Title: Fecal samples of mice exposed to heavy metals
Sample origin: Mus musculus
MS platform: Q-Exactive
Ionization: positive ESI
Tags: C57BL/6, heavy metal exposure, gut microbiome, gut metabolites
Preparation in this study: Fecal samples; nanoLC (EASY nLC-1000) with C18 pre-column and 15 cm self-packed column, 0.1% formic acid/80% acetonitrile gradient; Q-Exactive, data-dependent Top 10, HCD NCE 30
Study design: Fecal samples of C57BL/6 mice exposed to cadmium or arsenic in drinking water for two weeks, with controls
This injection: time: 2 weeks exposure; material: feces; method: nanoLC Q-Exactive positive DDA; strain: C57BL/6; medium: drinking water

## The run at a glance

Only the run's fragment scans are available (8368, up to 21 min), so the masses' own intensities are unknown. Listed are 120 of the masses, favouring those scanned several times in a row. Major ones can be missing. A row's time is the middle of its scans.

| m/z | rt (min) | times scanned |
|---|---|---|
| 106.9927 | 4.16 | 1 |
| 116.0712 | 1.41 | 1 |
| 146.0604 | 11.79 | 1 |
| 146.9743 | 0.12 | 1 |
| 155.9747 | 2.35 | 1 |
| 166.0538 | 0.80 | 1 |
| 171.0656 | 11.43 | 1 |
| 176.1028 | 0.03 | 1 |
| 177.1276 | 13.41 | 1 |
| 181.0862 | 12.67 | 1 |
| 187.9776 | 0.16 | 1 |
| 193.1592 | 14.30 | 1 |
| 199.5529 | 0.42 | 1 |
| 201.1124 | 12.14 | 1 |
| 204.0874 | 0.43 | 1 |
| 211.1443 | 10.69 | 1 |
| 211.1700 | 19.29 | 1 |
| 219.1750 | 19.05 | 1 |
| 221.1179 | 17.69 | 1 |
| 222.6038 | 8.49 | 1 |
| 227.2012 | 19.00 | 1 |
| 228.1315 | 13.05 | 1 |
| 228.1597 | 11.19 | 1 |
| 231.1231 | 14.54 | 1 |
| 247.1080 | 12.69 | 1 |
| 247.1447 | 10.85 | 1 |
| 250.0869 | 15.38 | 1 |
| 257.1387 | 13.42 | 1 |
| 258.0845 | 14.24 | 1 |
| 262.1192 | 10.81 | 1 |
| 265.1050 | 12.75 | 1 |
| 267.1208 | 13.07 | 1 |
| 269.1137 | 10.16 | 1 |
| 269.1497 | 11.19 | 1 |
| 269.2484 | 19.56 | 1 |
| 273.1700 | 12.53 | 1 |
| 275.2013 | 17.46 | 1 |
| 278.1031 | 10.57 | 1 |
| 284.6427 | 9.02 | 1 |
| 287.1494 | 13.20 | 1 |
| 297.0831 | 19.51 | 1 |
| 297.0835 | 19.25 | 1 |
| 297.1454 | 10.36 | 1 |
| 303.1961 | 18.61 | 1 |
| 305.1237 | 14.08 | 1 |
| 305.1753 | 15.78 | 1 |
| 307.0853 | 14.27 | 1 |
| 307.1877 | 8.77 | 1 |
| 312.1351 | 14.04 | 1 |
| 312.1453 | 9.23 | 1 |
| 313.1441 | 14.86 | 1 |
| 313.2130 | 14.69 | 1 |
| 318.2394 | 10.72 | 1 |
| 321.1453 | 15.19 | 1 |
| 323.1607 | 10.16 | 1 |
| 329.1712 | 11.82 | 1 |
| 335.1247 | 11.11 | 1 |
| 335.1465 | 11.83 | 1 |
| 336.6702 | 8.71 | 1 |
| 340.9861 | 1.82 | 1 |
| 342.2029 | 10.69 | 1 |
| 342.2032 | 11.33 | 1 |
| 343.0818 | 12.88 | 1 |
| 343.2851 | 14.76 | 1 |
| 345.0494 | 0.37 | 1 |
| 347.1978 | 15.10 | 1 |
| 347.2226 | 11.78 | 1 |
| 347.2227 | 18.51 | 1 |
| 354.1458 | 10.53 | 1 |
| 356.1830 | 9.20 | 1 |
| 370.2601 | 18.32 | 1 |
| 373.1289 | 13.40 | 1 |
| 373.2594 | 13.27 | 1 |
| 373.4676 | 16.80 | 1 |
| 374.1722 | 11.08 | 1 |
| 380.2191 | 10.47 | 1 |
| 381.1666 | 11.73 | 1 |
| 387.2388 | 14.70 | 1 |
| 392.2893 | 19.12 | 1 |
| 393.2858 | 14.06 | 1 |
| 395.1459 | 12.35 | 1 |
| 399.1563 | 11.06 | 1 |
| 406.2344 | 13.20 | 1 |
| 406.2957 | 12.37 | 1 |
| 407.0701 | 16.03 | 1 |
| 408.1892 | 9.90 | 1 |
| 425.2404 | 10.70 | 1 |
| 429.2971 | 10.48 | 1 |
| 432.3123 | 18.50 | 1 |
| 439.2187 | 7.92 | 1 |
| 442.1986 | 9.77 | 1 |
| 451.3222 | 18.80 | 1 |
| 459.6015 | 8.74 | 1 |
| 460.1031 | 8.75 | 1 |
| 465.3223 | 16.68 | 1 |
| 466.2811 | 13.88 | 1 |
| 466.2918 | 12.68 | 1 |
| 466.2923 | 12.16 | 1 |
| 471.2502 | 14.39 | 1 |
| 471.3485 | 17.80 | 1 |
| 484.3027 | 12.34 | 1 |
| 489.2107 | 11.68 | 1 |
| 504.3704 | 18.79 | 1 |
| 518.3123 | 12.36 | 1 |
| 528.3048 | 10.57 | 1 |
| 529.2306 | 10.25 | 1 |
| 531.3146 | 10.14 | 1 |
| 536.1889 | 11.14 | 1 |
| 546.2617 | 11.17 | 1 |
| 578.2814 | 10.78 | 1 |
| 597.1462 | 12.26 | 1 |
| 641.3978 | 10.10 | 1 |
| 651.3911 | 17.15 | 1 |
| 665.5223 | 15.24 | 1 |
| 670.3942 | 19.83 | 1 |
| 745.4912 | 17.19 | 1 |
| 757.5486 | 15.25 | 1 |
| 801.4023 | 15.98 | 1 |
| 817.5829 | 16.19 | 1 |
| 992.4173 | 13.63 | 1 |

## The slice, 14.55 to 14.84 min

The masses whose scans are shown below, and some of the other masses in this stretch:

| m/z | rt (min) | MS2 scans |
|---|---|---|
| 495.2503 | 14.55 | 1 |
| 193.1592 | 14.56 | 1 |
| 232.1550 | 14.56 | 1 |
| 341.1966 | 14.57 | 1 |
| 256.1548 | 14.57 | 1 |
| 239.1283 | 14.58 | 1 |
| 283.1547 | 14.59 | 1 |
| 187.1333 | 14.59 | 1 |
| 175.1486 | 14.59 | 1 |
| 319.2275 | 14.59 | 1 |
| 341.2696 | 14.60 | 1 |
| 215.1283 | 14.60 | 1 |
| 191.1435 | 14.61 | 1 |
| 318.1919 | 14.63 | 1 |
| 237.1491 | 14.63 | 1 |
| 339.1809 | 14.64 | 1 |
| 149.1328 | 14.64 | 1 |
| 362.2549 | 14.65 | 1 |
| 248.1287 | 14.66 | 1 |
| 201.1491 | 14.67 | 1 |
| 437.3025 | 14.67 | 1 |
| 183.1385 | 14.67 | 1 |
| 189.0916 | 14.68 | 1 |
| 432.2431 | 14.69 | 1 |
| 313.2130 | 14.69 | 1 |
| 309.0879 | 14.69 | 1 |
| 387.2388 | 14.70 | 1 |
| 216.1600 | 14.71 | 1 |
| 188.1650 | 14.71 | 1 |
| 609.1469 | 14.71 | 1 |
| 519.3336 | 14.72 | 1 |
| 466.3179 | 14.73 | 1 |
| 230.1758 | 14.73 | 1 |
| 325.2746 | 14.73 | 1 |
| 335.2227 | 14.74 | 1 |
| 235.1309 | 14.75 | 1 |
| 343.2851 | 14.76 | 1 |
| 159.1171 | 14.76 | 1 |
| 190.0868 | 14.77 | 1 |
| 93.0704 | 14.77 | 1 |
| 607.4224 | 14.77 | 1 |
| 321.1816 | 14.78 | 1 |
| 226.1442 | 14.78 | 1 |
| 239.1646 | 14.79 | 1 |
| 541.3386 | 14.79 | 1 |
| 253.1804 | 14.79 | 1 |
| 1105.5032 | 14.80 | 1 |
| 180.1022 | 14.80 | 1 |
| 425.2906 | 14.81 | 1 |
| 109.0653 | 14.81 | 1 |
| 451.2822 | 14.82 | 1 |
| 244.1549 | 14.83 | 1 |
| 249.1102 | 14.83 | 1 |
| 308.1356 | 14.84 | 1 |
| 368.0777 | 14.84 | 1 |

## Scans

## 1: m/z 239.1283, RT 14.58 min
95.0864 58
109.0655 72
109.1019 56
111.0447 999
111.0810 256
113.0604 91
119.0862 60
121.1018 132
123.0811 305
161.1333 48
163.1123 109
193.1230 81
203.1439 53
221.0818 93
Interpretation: The ion is C13H19O4+.
Peak formulas, by exact mass: 193.1230: C12H17O2+ (CH2O2 lost); 163.1123: C11H15O+ (C2H4O3 lost); 161.1333: C12H17+ (CH2O4 lost); 123.0811: C8H11O+ (C5H8O3 lost); 121.1018: C9H13+ (C4H6O4 lost); 119.0862: C9H11+ (C4H8O4 lost); 113.0604: C6H9O2+ (C7H10O2 lost); 111.0810: C7H11O+ (C6H8O3 lost); 111.0447: C6H7O2+ (C7H12O2 lost); 109.1019: C8H13+ (C5H6O4 lost); 109.0655: C7H9O+ (C6H10O3 lost); 95.0864: C7H11+ (C6H8O4 lost)

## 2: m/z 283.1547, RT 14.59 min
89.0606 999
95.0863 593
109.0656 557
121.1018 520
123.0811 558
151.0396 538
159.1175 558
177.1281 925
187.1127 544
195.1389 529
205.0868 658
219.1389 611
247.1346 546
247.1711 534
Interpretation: The ion is C15H23O5+.
Peak formulas, by exact mass: 247.1346: C15H19O3+ (2 H2O lost); 219.1389: C14H19O2+ (CH2O2 + H2O lost); 205.0868: C12H13O3+; 195.1389: C12H19O2+ (C3H4O3 lost); 187.1127: C13H15O+; 177.1281: C12H17O+ (C3H6O4 lost); 159.1175: C12H15+ (C3H8O5 lost); 151.0396: C8H7O3+ (C7H16O2 lost); 123.0811: C8H11O+ (C7H12O4 lost); 121.1018: C9H13+ (C6H10O5 lost); 109.0656: C7H9O+ (C8H14O4 lost); 95.0863: C7H11+ (C8H12O5 lost); 89.0606: C4H9O2+ (C11H14O3 lost)

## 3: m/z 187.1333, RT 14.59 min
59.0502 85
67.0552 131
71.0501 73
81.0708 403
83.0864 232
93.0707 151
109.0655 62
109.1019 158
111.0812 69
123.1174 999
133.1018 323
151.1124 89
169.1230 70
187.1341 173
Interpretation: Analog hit: 3-hydroxy-8-undecenoic acid | CCC=CCCCCC(O)CC(=O)O | [M+H]+ | delta -14.0157 | -CH2. Formula C10H18O3, [M+H]+. Treat the relationship as a lead only.
Peak formulas, by exact mass: 187.1341: C10H19O3+ precursor; 169.1230: C10H17O2+ (H2O lost); 151.1124: C10H15O+ (2 H2O lost); 133.1018: C10H13+ (3 H2O lost); 123.1174: C9H15+ (CH2O2 + H2O lost); 109.1019: C8H13+ (C2H6O3 lost); 109.0655: C7H9O+; 93.0707: C7H9+; 83.0864: C6H11+ (C4H8O3 lost); 81.0708: C6H9+ (C4H10O3 lost); 71.0501: C4H7O+ (C6H12O2 lost); 67.0552: C5H7+ (C5H12O3 lost); 59.0502: C3H7O+ (C7H12O2 lost)

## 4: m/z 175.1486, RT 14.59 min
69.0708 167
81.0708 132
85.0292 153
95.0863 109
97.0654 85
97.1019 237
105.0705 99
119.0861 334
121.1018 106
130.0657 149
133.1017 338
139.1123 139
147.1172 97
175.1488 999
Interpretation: The ion is C13H19+.
Peak formulas, by exact mass: 175.1488: C13H19+ precursor; 147.1172: C11H15+ (C2H4 lost); 133.1017: C10H13+ (C3H6 lost); 121.1018: C9H13+ (C4H6 lost); 119.0861: C9H11+ (C4H8 lost); 105.0705: C8H9+ (C5H10 lost); 97.1019: C7H13+ (C6H6 lost); 95.0863: C7H11+ (C6H8 lost); 81.0708: C6H9+ (C7H10 lost); 69.0708: C5H9+ (C8H10 lost)

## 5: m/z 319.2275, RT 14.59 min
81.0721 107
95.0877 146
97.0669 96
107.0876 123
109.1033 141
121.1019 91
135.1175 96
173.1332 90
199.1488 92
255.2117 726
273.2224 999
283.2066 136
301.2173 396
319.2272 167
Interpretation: The ion is C20H31O3+.
Peak formulas, by exact mass: 319.2272: C20H31O3+ precursor; 301.2173: C20H29O2+ (H2O lost); 283.2066: C20H27O+ (2 H2O lost); 273.2224: C19H29O+ (CH2O2 lost); 255.2117: C19H27+ (CH2O2 + H2O lost); 199.1488: C15H19+ (C5H12O3 lost); 173.1332: C13H17+ (C7H14O3 lost); 135.1175: C10H15+ (C10H16O3 lost); 121.1019: C9H13+ (C11H18O3 lost)

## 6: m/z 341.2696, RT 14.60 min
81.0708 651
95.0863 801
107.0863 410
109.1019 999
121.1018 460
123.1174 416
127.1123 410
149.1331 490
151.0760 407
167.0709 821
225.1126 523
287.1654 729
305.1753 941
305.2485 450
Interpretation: Ion C20H37O4+, likely [M+H]+ of C20H36O4; structure open.
Peak formulas, by exact mass: 305.2485: C20H33O2+ (2 H2O lost); 167.0709: C9H11O3+; 151.0760: C9H11O2+; 149.1331: C11H17+ (C9H20O4 lost); 127.1123: C8H15O+; 123.1174: C9H15+; 121.1018: C9H13+; 109.1019: C8H13+; 107.0863: C8H11+; 95.0863: C7H11+; 81.0708: C6H9+

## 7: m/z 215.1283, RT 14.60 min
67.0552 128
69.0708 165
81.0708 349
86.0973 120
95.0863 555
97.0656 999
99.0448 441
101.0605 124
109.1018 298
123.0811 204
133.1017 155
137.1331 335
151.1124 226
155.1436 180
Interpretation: Best formula C11H18O4 as [M+H]+; not identified further.
Peak formulas, by exact mass: 151.1124: C10H15O+ (CH2O2 + H2O lost); 137.1331: C10H17+ (CH2O4 lost); 133.1017: C10H13+; 123.0811: C8H11O+ (C3H8O3 lost); 109.1018: C8H13+ (C3H6O4 lost); 101.0605: C5H9O2+ (C6H10O2 lost); 99.0448: C5H7O2+ (C6H12O2 lost); 97.0656: C6H9O+ (C5H10O3 lost); 95.0863: C7H11+ (C4H8O4 lost); 81.0708: C6H9+ (C5H10O4 lost); 69.0708: C5H9+ (C6H10O4 lost); 67.0552: C5H7+ (C6H12O4 lost)

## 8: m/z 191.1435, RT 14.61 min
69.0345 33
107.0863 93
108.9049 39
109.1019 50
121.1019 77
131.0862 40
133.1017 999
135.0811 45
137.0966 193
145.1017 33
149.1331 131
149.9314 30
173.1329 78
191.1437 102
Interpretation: The ion is C13H19O+.
Peak formulas, by exact mass: 191.1437: C13H19O+ precursor; 173.1329: C13H17+ (H2O lost); 149.1331: C11H17+ (C2H2O lost); 137.0966: C9H13O+ (C4H6 lost); 135.0811: C9H11O+ (C4H8 lost); 133.1017: C10H13+ (C3H6O lost); 121.1019: C9H13+ (C4H6O lost); 109.1019: C8H13+ (C5H6O lost); 107.0863: C8H11+ (C5H8O lost)

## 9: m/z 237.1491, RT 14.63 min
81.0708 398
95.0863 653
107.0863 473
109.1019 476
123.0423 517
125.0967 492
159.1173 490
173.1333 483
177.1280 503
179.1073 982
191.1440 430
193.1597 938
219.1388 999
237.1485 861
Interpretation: Level 4: C14H21O3+.
Peak formulas, by exact mass: 237.1485: C14H21O3+ precursor; 219.1388: C14H19O2+ (H2O lost); 193.1597: C13H21O+ (CO2 lost); 191.1440: C13H19O+ (CH2O2 lost); 179.1073: C11H15O2+ (C3H6O lost); 177.1280: C12H17O+ (C2H4O2 lost); 173.1333: C13H17+ (CH2O2 + H2O lost); 159.1173: C12H15+ (C2H6O3 lost); 125.0967: C8H13O+ (C6H8O2 lost); 109.1019: C8H13+ (C6H8O3 lost); 107.0863: C8H11+ (C6H10O3 lost); 95.0863: C7H11+ (C7H10O3 lost); 81.0708: C6H9+ (C8H12O3 lost)

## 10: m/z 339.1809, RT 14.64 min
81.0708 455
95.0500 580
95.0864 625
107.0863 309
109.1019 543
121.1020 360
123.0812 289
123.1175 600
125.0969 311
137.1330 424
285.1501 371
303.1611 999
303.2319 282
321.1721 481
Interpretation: The ion is C18H27O6+.
Peak formulas, by exact mass: 321.1721: C18H25O5+ (H2O lost); 303.1611: C18H23O4+ (2 H2O lost); 285.1501: C18H21O3+ (3 H2O lost); 137.1330: C10H17+; 125.0969: C8H13O+; 123.1175: C9H15+; 123.0812: C8H11O+; 121.1020: C9H13+; 109.1019: C8H13+; 107.0863: C8H11+; 95.0864: C7H11+; 95.0500: C6H7O+; 81.0708: C6H9+

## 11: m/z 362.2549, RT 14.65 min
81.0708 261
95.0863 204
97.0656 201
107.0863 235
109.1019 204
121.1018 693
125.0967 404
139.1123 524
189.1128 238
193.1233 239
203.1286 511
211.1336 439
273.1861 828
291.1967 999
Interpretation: Ion C18H36NO6+, likely [M+NH4]+ of C18H32O6; structure open.
Possible structures for C18H32O6 [M+NH4]+ (probability): delta14-10-PhytoF, CCC(O)C=CC1OC(C(O)CCCCCCCC(=O)O)CC1O (0.07); delta14-9-PhytoF, CCC(O)C=CC(O)C1CC(O)C(CCCCCCCC(=O)O)O1 (0.07); FA 18:2+4O, CCC(O)C1CC(O)C(C=CC(O)CCCCCCCC(=O)O)O1 (0.04); 9-hydroxy-10-oxooctadecanedioic acid, O=C(O)CCCCCCCC(=O)C(O)CCCCCCCC(=O)O (0.03); other (0.79)
Peak formulas, by exact mass: 291.1967: C18H27O3+; 273.1861: C18H25O2+; 203.1286: C10H19O4+ (C8H17NO2 lost); 193.1233: C12H17O2+; 189.1128: C9H17O4+ (C9H19NO2 lost); 139.1123: C9H15O+; 125.0967: C8H13O+; 121.1018: C9H13+; 109.1019: C8H13+; 107.0863: C8H11+; 97.0656: C6H9O+; 95.0863: C7H11+; 81.0708: C6H9+

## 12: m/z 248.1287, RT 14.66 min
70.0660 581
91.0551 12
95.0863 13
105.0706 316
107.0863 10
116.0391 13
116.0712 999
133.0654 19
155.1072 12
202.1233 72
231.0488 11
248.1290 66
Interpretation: Level 2: C14H17NO3 | [M+H]+ | O=C(O)C1CCCN1C(=O)CCc1ccccc1.
Peak formulas, by exact mass: 248.1290: C14H18NO3+ precursor; 202.1233: C13H16NO+ (CH2O2 lost); 133.0654: C9H9O+ (*C(=O)CCc1ccccc1); 116.0712: C5H10NO2+ (*N1CCCC1C(=O)O); 105.0706: C8H9+ (*CCc1ccccc1); 91.0551: C7H7+ benzyl/tropylium; 70.0660: C4H8N+ pyrrolinium (proline/pyrrolidine immonium)

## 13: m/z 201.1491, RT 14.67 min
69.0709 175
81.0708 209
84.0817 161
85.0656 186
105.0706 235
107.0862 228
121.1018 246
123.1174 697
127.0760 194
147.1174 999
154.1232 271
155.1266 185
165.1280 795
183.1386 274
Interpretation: The ion is best explained as C11H21O3+.
Peak formulas, by exact mass: 183.1386: C11H19O2+ (H2O lost); 165.1280: C11H17O+ (2 H2O lost); 147.1174: C11H15+ (3 H2O lost); 127.0760: C7H11O2+ (C4H10O lost); 123.1174: C9H15+ (C2H6O3 lost); 121.1018: C9H13+; 107.0862: C8H11+; 105.0706: C8H9+; 85.0656: C5H9O+ (C6H12O2 lost); 81.0708: C6H9+ (C5H12O3 lost); 69.0709: C5H9+ (C6H12O3 lost)

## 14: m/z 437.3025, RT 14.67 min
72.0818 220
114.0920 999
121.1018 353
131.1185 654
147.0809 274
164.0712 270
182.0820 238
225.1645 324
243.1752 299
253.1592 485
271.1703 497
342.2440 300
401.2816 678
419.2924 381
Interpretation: The ion is C24H41N2O5+.
Peak formulas, by exact mass: 419.2924: C24H39N2O4+ (H2O lost); 401.2816: C24H37N2O3+ (2 H2O lost); 342.2440: C22H32NO2+; 243.1752: C17H23O+ (C7H18N2O4 lost); 225.1645: C17H21+; 182.0820: C9H12NO3+; 164.0712: C9H10NO2+; 147.0809: C10H11O+; 131.1185: C6H15N2O+; 121.1018: C9H13+; 114.0920: C6H12NO+; 72.0818: C4H10N+

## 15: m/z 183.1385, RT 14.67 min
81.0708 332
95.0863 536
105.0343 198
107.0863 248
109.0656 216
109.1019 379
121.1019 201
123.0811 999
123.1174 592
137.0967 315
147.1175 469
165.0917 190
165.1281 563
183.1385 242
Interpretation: The ion is C11H19O2+.
Peak formulas, by exact mass: 183.1385: C11H19O2+ precursor; 165.1281: C11H17O+ (H2O lost); 147.1175: C11H15+ (2 H2O lost); 137.0967: C9H13O+ (C2H6O lost); 123.1174: C9H15+ (C2H4O2 lost); 123.0811: C8H11O+ (C3H8O lost); 121.1019: C9H13+ (C2H6O2 lost); 109.1019: C8H13+ (C3H6O2 lost); 109.0656: C7H9O+ (C4H10O lost); 107.0863: C8H11+ (C3H8O2 lost); 95.0863: C7H11+ (C4H8O2 lost); 81.0708: C6H9+ (C5H10O2 lost)

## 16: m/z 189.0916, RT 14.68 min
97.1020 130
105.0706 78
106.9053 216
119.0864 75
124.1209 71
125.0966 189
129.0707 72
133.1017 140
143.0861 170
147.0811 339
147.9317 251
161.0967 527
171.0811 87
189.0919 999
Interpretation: The ion is C12H13O2+.
Peak formulas, by exact mass: 189.0919: C12H13O2+ precursor; 171.0811: C12H11O+ (H2O lost); 161.0967: C11H13O+ (CO lost); 147.0811: C10H11O+ (C2H2O lost); 143.0861: C11H11+ (CH2O2 lost); 133.1017: C10H13+ (C2O2 lost); 129.0707: C10H9+ (C2H4O2 lost); 119.0864: C9H11+ (C3H2O2 lost); 105.0706: C8H9+ (C4H4O2 lost)

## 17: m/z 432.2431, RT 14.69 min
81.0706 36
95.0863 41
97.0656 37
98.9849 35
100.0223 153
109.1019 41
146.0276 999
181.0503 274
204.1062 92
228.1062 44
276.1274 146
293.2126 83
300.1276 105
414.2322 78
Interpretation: Formula C21H37NO6S ([M+H]+), rings plus double bonds: 4. No structure assigned.
Peak formulas, by exact mass: 414.2322: C21H36NO5S+ (H2O lost); 300.1276: C14H22NO4S+ (C7H16O2 lost); 293.2126: C18H29O3+ (C3H9NO3S lost); 276.1274: C12H22NO4S+ (C9H16O2 lost); 228.1062: C11H18NO2S+; 204.1062: C9H18NO2S+; 181.0503: C9H9O4+; 146.0276: C5H8NO2S+; 109.1019: C8H13+; 100.0223: C4H6NS+; 95.0863: C7H11+

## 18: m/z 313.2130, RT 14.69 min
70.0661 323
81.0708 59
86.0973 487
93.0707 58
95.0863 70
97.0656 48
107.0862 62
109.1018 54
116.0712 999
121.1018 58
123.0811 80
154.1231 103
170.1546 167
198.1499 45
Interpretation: Ion C16H29N2O4+, likely [M+H]+ of C16H28N2O4; structure open. Likely class: Carboxylic acids and derivatives.
Peak formulas, by exact mass: 198.1499: C11H20NO2+ (C5H9NO2 lost); 170.1546: C10H20NO+ (C6H9NO3 lost); 154.1231: C9H16NO+ (C7H13NO3 lost); 123.0811: C8H11O+ (C8H18N2O3 lost); 121.1018: C9H13+ (C7H16N2O4 lost); 116.0712: C5H10NO2+ (C11H19NO2 lost); 109.1018: C8H13+; 107.0862: C8H11+; 97.0656: C6H9O+; 95.0863: C7H11+; 93.0707: C7H9+; 86.0973: C5H12N+; 81.0708: C6H9+; 70.0661: C4H8N+

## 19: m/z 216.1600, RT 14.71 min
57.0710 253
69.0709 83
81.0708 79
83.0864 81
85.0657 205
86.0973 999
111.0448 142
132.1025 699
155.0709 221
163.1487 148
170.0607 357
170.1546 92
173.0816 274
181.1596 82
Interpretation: Ion C11H22NO3+, likely [M+H]+ of C11H21NO3; structure open. Likely class: Carboxylic acids and derivatives.
Peak formulas, by exact mass: 170.1546: C10H20NO+ (CH2O2 lost); 132.1025: C6H14NO2+ (C5H8O lost); 111.0448: C6H7O2+; 86.0973: C5H12N+ (C6H10O3 lost); 85.0657: C5H9O+ (C6H13NO2 lost); 83.0864: C6H11+ (C5H11NO3 lost); 81.0708: C6H9+ (C5H13NO3 lost); 69.0709: C5H9+ (C6H13NO3 lost); 57.0710: C4H9+ (C7H13NO3 lost)

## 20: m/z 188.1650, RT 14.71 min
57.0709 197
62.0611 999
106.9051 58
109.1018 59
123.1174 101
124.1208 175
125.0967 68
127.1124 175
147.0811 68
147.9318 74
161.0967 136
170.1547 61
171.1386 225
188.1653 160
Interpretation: The ion is C10H22NO2+.
Peak formulas, by exact mass: 188.1653: C10H22NO2+ precursor; 171.1386: C10H19O2+ (NH3 lost); 170.1547: C10H20NO+ (H2O lost); 127.1124: C8H15O+ (C2H7NO lost); 125.0967: C8H13O+; 123.1174: C9H15+; 109.1018: C8H13+; 62.0611: C2H8NO+ (C8H14O lost); 57.0709: C4H9+ (C6H13NO2 lost)

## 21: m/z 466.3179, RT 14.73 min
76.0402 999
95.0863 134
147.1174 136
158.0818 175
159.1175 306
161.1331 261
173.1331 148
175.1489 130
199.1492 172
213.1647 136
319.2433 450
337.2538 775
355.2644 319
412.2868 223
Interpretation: [M+H]+ of C26H43NO6; best candidate, uncertain: glycohyocholic acid, CC(CCC(=O)NCC(=O)O)C1CCC2C3C(O)C(O)C4CC(O)CCC4(C)C3CCC12C. Likely class: Steroids and steroid derivatives.
Possible structures for C26H43NO6 [M+H]+ (probability): glycohyocholic acid, CC(CCC(=O)NCC(=O)O)C1CCC2C3C(O)C(O)C4CC(O)CCC4(C)C3CCC12C (0.68); other (0.32)
Peak formulas, by exact mass: 412.2868: C26H38NO3+ (3 H2O lost); 355.2644: C24H35O2+; 337.2538: C24H33O+; 319.2433: C24H31+; 213.1647: C16H21+; 199.1492: C15H19+; 175.1489: C13H19+; 173.1331: C13H17+; 161.1331: C12H17+; 159.1175: C12H15+; 158.0818: C7H12NO3+; 147.1174: C11H15+; 95.0863: C7H11+; 76.0402: C2H6NO2+

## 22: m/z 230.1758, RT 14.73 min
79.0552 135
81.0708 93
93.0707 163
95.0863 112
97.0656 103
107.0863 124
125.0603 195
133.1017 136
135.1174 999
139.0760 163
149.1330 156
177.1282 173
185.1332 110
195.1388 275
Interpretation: Ion C12H24NO3+, likely [M+NH4]+ of C12H20O3; structure open.
Possible structures for C12H20O3 [M+NH4]+ (probability): Dihydrojasmonic Acid, CCCCCC1C(=O)CCC1CC(=O)O (0.33); other (0.67)
Peak formulas, by exact mass: 195.1388: C12H19O2+ (H2O + NH3 lost); 177.1282: C12H17O+ (2 H2O + NH3 lost); 149.1330: C11H17+; 135.1174: C10H15+; 133.1017: C10H13+; 125.0603: C7H9O2+; 107.0863: C8H11+; 97.0656: C6H9O+ (C6H15NO2 lost); 95.0863: C7H11+ (C5H13NO3 lost); 93.0707: C7H9+; 81.0708: C6H9+ (C6H15NO3 lost); 79.0552: C6H7+

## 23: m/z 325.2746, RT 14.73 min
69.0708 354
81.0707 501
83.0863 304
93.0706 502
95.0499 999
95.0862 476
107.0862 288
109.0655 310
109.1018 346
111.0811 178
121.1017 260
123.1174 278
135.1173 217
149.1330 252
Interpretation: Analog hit: Chaulmoogric Acid | O=C(O)CCCCCCCCCCCCC1C=CCC1 | [M+H]+ | delta +44.0262 | +C2H4O. Formula C20H36O3, [M+H]+. Treat the relationship as a lead only.
Peak formulas, by exact mass: 149.1330: C11H17+ (C9H20O3 lost); 135.1173: C10H15+ (C10H22O3 lost); 123.1174: C9H15+; 121.1017: C9H13+; 111.0811: C7H11O+; 109.1018: C8H13+; 109.0655: C7H9O+; 107.0862: C8H11+; 95.0862: C7H11+; 95.0499: C6H7O+; 93.0706: C7H9+; 83.0863: C6H11+; 81.0707: C6H9+; 69.0708: C5H9+

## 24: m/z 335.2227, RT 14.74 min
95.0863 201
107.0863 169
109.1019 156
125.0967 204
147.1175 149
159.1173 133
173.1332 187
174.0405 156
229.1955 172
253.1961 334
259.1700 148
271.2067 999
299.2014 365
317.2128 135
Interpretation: The ion is C20H31O4+.
Peak formulas, by exact mass: 317.2128: C20H29O3+ (H2O lost); 299.2014: C20H27O2+ (2 H2O lost); 271.2067: C19H27O+ (CH2O2 + H2O lost); 259.1700: C17H23O2+ (C3H8O2 lost); 253.1961: C19H25+; 229.1955: C17H25+ (C3H6O4 lost); 173.1332: C13H17+ (C7H14O4 lost); 159.1173: C12H15+ (C8H16O4 lost); 147.1175: C11H15+ (C9H16O4 lost); 125.0967: C8H13O+; 109.1019: C8H13+; 107.0863: C8H11+; 95.0863: C7H11+

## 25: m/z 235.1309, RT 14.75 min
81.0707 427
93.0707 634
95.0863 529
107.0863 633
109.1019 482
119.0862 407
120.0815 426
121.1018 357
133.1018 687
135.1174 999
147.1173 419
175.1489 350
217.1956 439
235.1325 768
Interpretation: Elutes with scan 22, and the two masses fit one molecule, C12H20O3, as [M+NH4]+ there and [M+Na]+ here. Going by this scan only: Fragments with one fitting formula: 135.1174 C10H15+, 121.1018 C9H13+, 109.1019 C8H13+, 107.0863 C8H11+, 95.0863 C7H11+, 93.0707 C7H9+, 81.0707 C6H9+. Formula: undetermined. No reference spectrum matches.

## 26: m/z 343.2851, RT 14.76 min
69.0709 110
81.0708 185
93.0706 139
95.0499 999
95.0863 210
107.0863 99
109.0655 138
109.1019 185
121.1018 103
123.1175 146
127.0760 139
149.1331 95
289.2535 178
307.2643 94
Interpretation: Ion C20H39O4+, likely [M+H]+ of C20H38O4; structure open.
Peak formulas, by exact mass: 307.2643: C20H35O2+ (2 H2O lost); 289.2535: C20H33O+ (3 H2O lost); 149.1331: C11H17+; 127.0760: C7H11O2+; 123.1175: C9H15+; 121.1018: C9H13+; 109.1019: C8H13+; 109.0655: C7H9O+; 107.0863: C8H11+; 95.0863: C7H11+; 95.0499: C6H7O+; 93.0706: C7H9+; 81.0708: C6H9+; 69.0709: C5H9+

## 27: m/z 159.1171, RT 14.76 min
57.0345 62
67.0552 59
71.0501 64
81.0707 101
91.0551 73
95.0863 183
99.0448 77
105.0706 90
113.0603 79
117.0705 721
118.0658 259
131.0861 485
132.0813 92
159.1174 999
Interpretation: The ion is C12H15+. Possibly formed in the source.
Peak formulas, by exact mass: 159.1174: C12H15+ precursor; 131.0861: C10H11+ (C2H4 lost); 117.0705: C9H9+ (C3H6 lost); 105.0706: C8H9+ (C4H6 lost); 95.0863: C7H11+ (C5H4 lost); 91.0551: C7H7+ (C5H8 lost); 81.0707: C6H9+ (C6H6 lost); 67.0552: C5H7+ (C7H8 lost)

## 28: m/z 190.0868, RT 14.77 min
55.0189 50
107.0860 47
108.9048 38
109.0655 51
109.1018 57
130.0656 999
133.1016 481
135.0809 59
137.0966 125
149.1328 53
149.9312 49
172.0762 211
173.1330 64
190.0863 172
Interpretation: [M+H]+ of C11H11NO2; best candidate, uncertain: Indole-3-propionic acid, O=C(O)CCc1c[nH]c2ccccc12.
Possible structures for C11H11NO2 [M+H]+ (probability): Indole-3-propionic acid, O=C(O)CCc1c[nH]c2ccccc12 (0.58); other (0.42)
Peak formulas, by exact mass: 190.0863: C11H12NO2+ precursor; 172.0762: C11H10NO+ (H2O lost); 135.0809: C9H11O+ (C2HNO lost); 130.0656: C9H8N+ (C2H4O2 lost); 109.0655: C7H9O+ (C4H3NO lost); 107.0860: C8H11+ (C3HNO2 lost); 55.0189: C3H3O+ (C8H9NO lost)

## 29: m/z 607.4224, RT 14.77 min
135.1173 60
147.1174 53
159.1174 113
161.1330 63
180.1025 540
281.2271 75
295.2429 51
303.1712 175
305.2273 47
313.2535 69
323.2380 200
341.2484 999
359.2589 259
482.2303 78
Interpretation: Best ion formula, uncertain: C35H59O8+.
Peak formulas, by exact mass: 359.2589: C23H35O3+; 341.2484: C23H33O2+; 323.2380: C23H31O+; 313.2535: C22H33O+; 305.2273: C23H29+; 295.2429: C22H31+; 281.2271: C21H29+; 161.1330: C12H17+; 159.1174: C12H15+; 147.1174: C11H15+; 135.1173: C10H15+

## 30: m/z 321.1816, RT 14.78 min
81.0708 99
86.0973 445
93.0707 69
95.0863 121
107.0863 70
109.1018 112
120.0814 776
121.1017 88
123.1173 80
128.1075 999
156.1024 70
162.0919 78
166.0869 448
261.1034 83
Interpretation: Ion C17H25N2O4+, likely [M+H]+ of C17H24N2O4; structure open.
Possible structures for C17H24N2O4 [M+H]+ (probability): CCC(C)C(NC(C)=O)C(=O)NC(Cc1ccccc1)C(=O)O (in silico) (0.11); CC(=O)NC(CC(C)C)C(=O)NC(Cc1ccccc1)C(=O)O (0.06); other (0.83)
Peak formulas, by exact mass: 166.0869: C9H12NO2+ (C8H13NO2 lost); 162.0919: C10H12NO+ (C7H13NO3 lost); 156.1024: C8H14NO2+ (C9H11NO2 lost); 128.1075: C7H14NO+ (C10H11NO3 lost); 123.1173: C9H15+ (C8H10N2O4 lost); 121.1017: C9H13+; 120.0814: C8H10N+; 109.1018: C8H13+; 107.0863: C8H11+; 95.0863: C7H11+; 93.0707: C7H9+; 86.0973: C5H12N+; 81.0708: C6H9+

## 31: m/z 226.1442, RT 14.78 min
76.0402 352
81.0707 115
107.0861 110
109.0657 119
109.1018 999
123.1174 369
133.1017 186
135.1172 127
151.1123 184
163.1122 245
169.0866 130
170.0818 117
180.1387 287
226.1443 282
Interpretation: The ion is C12H20NO3+. Likely class: Carboxylic acids and derivatives.
Peak formulas, by exact mass: 226.1443: C12H20NO3+ precursor; 180.1387: C11H18NO+ (CH2O2 lost); 170.0818: C8H12NO3+ (C4H8 lost); 169.0866: C9H13O3+ (C3H7N lost); 163.1122: C11H15O+ (CH5NO2 lost); 151.1123: C10H15O+ (C2H5NO2 lost); 135.1172: C10H15+ (C2H5NO3 lost); 133.1017: C10H13+ (C2H7NO3 lost); 123.1174: C9H15+ (C3H5NO3 lost); 109.1018: C8H13+ (C4H7NO3 lost); 109.0657: C7H9O+ (C5H11NO2 lost); 107.0861: C8H11+ (C4H9NO3 lost); 81.0707: C6H9+ (C6H11NO3 lost); 76.0402: C2H6NO2+ (C10H14O lost)

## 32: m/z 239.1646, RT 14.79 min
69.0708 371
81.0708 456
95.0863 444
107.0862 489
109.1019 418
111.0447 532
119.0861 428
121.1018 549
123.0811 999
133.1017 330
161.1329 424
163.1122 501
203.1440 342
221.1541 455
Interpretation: The ion is C14H23O3+.
Peak formulas, by exact mass: 221.1541: C14H21O2+ (H2O lost); 203.1440: C14H19O+ (2 H2O lost); 163.1122: C11H15O+ (C3H8O2 lost); 161.1329: C12H17+ (C2H6O3 lost); 133.1017: C10H13+ (C4H10O3 lost); 123.0811: C8H11O+ (C6H12O2 lost); 121.1018: C9H13+ (C5H10O3 lost); 119.0861: C9H11+ (C5H12O3 lost); 111.0447: C6H7O2+ (C8H16O lost); 109.1019: C8H13+ (C6H10O3 lost); 107.0862: C8H11+ (C6H12O3 lost); 95.0863: C7H11+ (C7H12O3 lost); 81.0708: C6H9+ (C8H14O3 lost); 69.0708: C5H9+ (C9H14O3 lost)

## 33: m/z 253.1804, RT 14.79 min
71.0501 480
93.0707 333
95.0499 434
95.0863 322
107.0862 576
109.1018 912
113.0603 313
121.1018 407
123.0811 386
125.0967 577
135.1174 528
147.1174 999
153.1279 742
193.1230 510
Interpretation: Ion C15H25O3+, likely [M+H]+ of C15H24O3; structure open.
Peak formulas, by exact mass: 193.1230: C12H17O2+ (C3H8O lost); 153.1279: C10H17O+ (C5H8O2 lost); 147.1174: C11H15+ (C4H10O3 lost); 135.1174: C10H15+ (C5H10O3 lost); 125.0967: C8H13O+ (C7H12O2 lost); 123.0811: C8H11O+ (C7H14O2 lost); 121.1018: C9H13+ (C6H12O3 lost); 113.0603: C6H9O2+ (C9H16O lost); 109.1018: C8H13+ (C7H12O3 lost); 107.0862: C8H11+ (C7H14O3 lost); 95.0863: C7H11+ (C8H14O3 lost); 95.0499: C6H7O+ (C9H18O2 lost); 93.0707: C7H9+ (C8H16O3 lost); 71.0501: C4H7O+ (C11H18O2 lost)

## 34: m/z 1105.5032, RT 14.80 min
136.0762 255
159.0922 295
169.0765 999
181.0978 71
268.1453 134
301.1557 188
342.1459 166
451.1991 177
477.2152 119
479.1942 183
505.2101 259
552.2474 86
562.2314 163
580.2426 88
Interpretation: C56H69N10O14+ fits the precursor's mass; [M+H]+ of C56H68N10O14. Structure not assigned.
Peak formulas, by exact mass: 342.1459: C18H20N3O4+; 301.1557: C17H21N2O3+; 268.1453: C16H18N3O+; 181.0978: C9H13N2O2+; 169.0765: C11H9N2+; 159.0922: C10H11N2+; 136.0762: C8H10NO+

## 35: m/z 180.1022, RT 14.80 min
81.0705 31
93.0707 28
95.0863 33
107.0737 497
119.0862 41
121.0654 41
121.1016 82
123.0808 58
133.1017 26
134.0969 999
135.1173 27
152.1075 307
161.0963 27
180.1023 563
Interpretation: The ion is C10H14NO2+. Likely class: Carboxylic acids and derivatives.
Peak formulas, by exact mass: 180.1023: C10H14NO2+ precursor; 152.1075: C9H14NO+ (CO lost); 134.0969: C9H12N+ (CH2O2 lost); 123.0808: C8H11O+ (C2H3NO lost); 121.1016: C9H13+ (CHNO2 lost); 121.0654: C8H9O+ (C2H5NO lost); 119.0862: C9H11+ (CH3NO2 lost); 107.0737: C7H9N+•

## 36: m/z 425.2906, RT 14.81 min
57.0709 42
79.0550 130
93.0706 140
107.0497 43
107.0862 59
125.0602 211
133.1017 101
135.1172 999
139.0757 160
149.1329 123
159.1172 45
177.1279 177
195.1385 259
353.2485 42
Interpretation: Appears at about the same time as scan 22, and the two masses fit one molecule, C12H20O3, as [M+NH4]+ there and [2M+H]+ here. That would make the ion C24H41O6+.
Possible structures for C12H20O3 [2M+H]+ (probability): cucurbic acid, CCC=CCC1C(O)CCC1CC(=O)O (0.16); other (0.84)
Peak formulas, by exact mass: 353.2485: C24H33O2+; 195.1385: C12H19O2+; 177.1279: C12H17O+; 159.1172: C12H15+; 149.1329: C11H17+; 139.0757: C8H11O2+; 135.1172: C10H15+; 133.1017: C10H13+; 125.0602: C7H9O2+; 107.0862: C8H11+; 107.0497: C7H7O+; 93.0706: C7H9+; 79.0550: C6H7+; 57.0709: C4H9+

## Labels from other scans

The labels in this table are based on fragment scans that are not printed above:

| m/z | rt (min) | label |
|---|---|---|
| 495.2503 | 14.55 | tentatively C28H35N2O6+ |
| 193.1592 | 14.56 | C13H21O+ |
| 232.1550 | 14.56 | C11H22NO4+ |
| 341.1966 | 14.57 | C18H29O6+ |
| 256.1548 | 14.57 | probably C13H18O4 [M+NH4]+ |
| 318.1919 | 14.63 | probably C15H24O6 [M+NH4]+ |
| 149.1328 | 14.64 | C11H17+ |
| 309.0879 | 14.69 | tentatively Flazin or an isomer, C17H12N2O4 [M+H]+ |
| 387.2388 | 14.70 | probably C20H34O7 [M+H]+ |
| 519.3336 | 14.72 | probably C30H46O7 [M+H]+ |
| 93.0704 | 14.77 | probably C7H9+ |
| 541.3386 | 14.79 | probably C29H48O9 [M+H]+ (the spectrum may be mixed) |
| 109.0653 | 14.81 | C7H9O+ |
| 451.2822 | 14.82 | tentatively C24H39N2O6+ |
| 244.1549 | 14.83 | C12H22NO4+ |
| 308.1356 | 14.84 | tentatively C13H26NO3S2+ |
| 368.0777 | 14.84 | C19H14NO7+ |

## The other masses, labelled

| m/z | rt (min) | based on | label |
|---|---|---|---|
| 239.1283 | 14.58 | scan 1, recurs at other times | C13H19O4+ (perhaps background, or a peak's tail) |
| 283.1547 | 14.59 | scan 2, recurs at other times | C15H23O5+ (perhaps background, or a peak's tail) |
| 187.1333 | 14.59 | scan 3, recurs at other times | probably C10H18O3 [M+H]+ (perhaps background, or a peak's tail) |
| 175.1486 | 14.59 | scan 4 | C13H19+ |
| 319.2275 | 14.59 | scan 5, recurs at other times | C20H31O3+ (perhaps background, or a peak's tail) |
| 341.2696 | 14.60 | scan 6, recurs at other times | probably C20H36O4 [M+H]+ (perhaps background, or a peak's tail) |
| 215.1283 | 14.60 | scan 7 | probably C11H18O4 [M+H]+ |
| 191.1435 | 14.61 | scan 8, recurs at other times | C13H19O+ (perhaps background, or a peak's tail) |
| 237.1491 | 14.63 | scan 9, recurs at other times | C14H21O3+ (perhaps background, or a peak's tail) |
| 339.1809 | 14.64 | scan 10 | C18H27O6+ |
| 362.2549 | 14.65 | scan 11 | probably C18H32O6 [M+NH4]+ |
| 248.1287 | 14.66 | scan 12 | putatively O=C(O)C1CCCN1C(=O)CCc1ccccc1, C14H17NO3 [M+H]+ |
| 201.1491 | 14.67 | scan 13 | C11H21O3+ |
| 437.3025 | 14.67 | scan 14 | C24H41N2O5+ |
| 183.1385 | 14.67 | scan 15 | C11H19O2+ |
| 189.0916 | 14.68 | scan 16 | C12H13O2+ |
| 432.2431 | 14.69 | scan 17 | probably C21H37NO6S [M+H]+ |
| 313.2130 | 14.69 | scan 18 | probably C16H28N2O4 [M+H]+ |
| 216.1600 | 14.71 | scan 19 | probably C11H21NO3 [M+H]+ |
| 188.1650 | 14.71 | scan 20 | C10H22NO2+ |
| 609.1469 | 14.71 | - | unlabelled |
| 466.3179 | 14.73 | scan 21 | tentatively glycohyocholic acid, C26H43NO6 [M+H]+ |
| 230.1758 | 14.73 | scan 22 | probably C12H20O3 [M+NH4]+ |
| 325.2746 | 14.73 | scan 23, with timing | probably [M+H-H2O]+ of the molecule that gives 343.2851 (C20H38O4) |
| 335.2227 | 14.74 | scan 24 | C20H31O4+ |
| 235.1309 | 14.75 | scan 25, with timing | probably [M+Na]+ of the molecule that gives 230.1758 (C12H20O3) |
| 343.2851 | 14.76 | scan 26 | probably C20H38O4 [M+H]+ |
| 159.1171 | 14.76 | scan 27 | C12H15+ |
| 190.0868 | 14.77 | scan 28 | tentatively Indole-3-propionic acid, C11H11NO2 [M+H]+ |
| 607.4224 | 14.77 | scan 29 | tentatively C35H59O8+ |
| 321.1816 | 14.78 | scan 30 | probably C17H24N2O4 [M+H]+ |
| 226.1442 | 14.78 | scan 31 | C12H20NO3+ |
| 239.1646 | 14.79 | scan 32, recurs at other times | C14H23O3+ (perhaps background, or a peak's tail) |
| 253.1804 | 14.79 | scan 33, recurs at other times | probably C15H24O3 [M+H]+ (perhaps background, or a peak's tail) |
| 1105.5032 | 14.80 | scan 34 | probably C56H68N10O14 [M+H]+ |
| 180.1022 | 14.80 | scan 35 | C10H14NO2+ |
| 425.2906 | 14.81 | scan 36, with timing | probably [2M+H]+ of the molecule that gives 230.1758 (C12H20O3) |
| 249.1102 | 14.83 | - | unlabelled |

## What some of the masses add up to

- At 14.73 min, 3 masses probably come from one molecule, C12H20O3: 230.1758 [M+NH4]+, 235.1309 [M+Na]+ and 425.2906 [2M+H]+.
- At 14.76 min, 2 masses probably come from one molecule, C20H38O4: 343.2851 [M+H]+ and 325.2746 [M+H-H2O]+.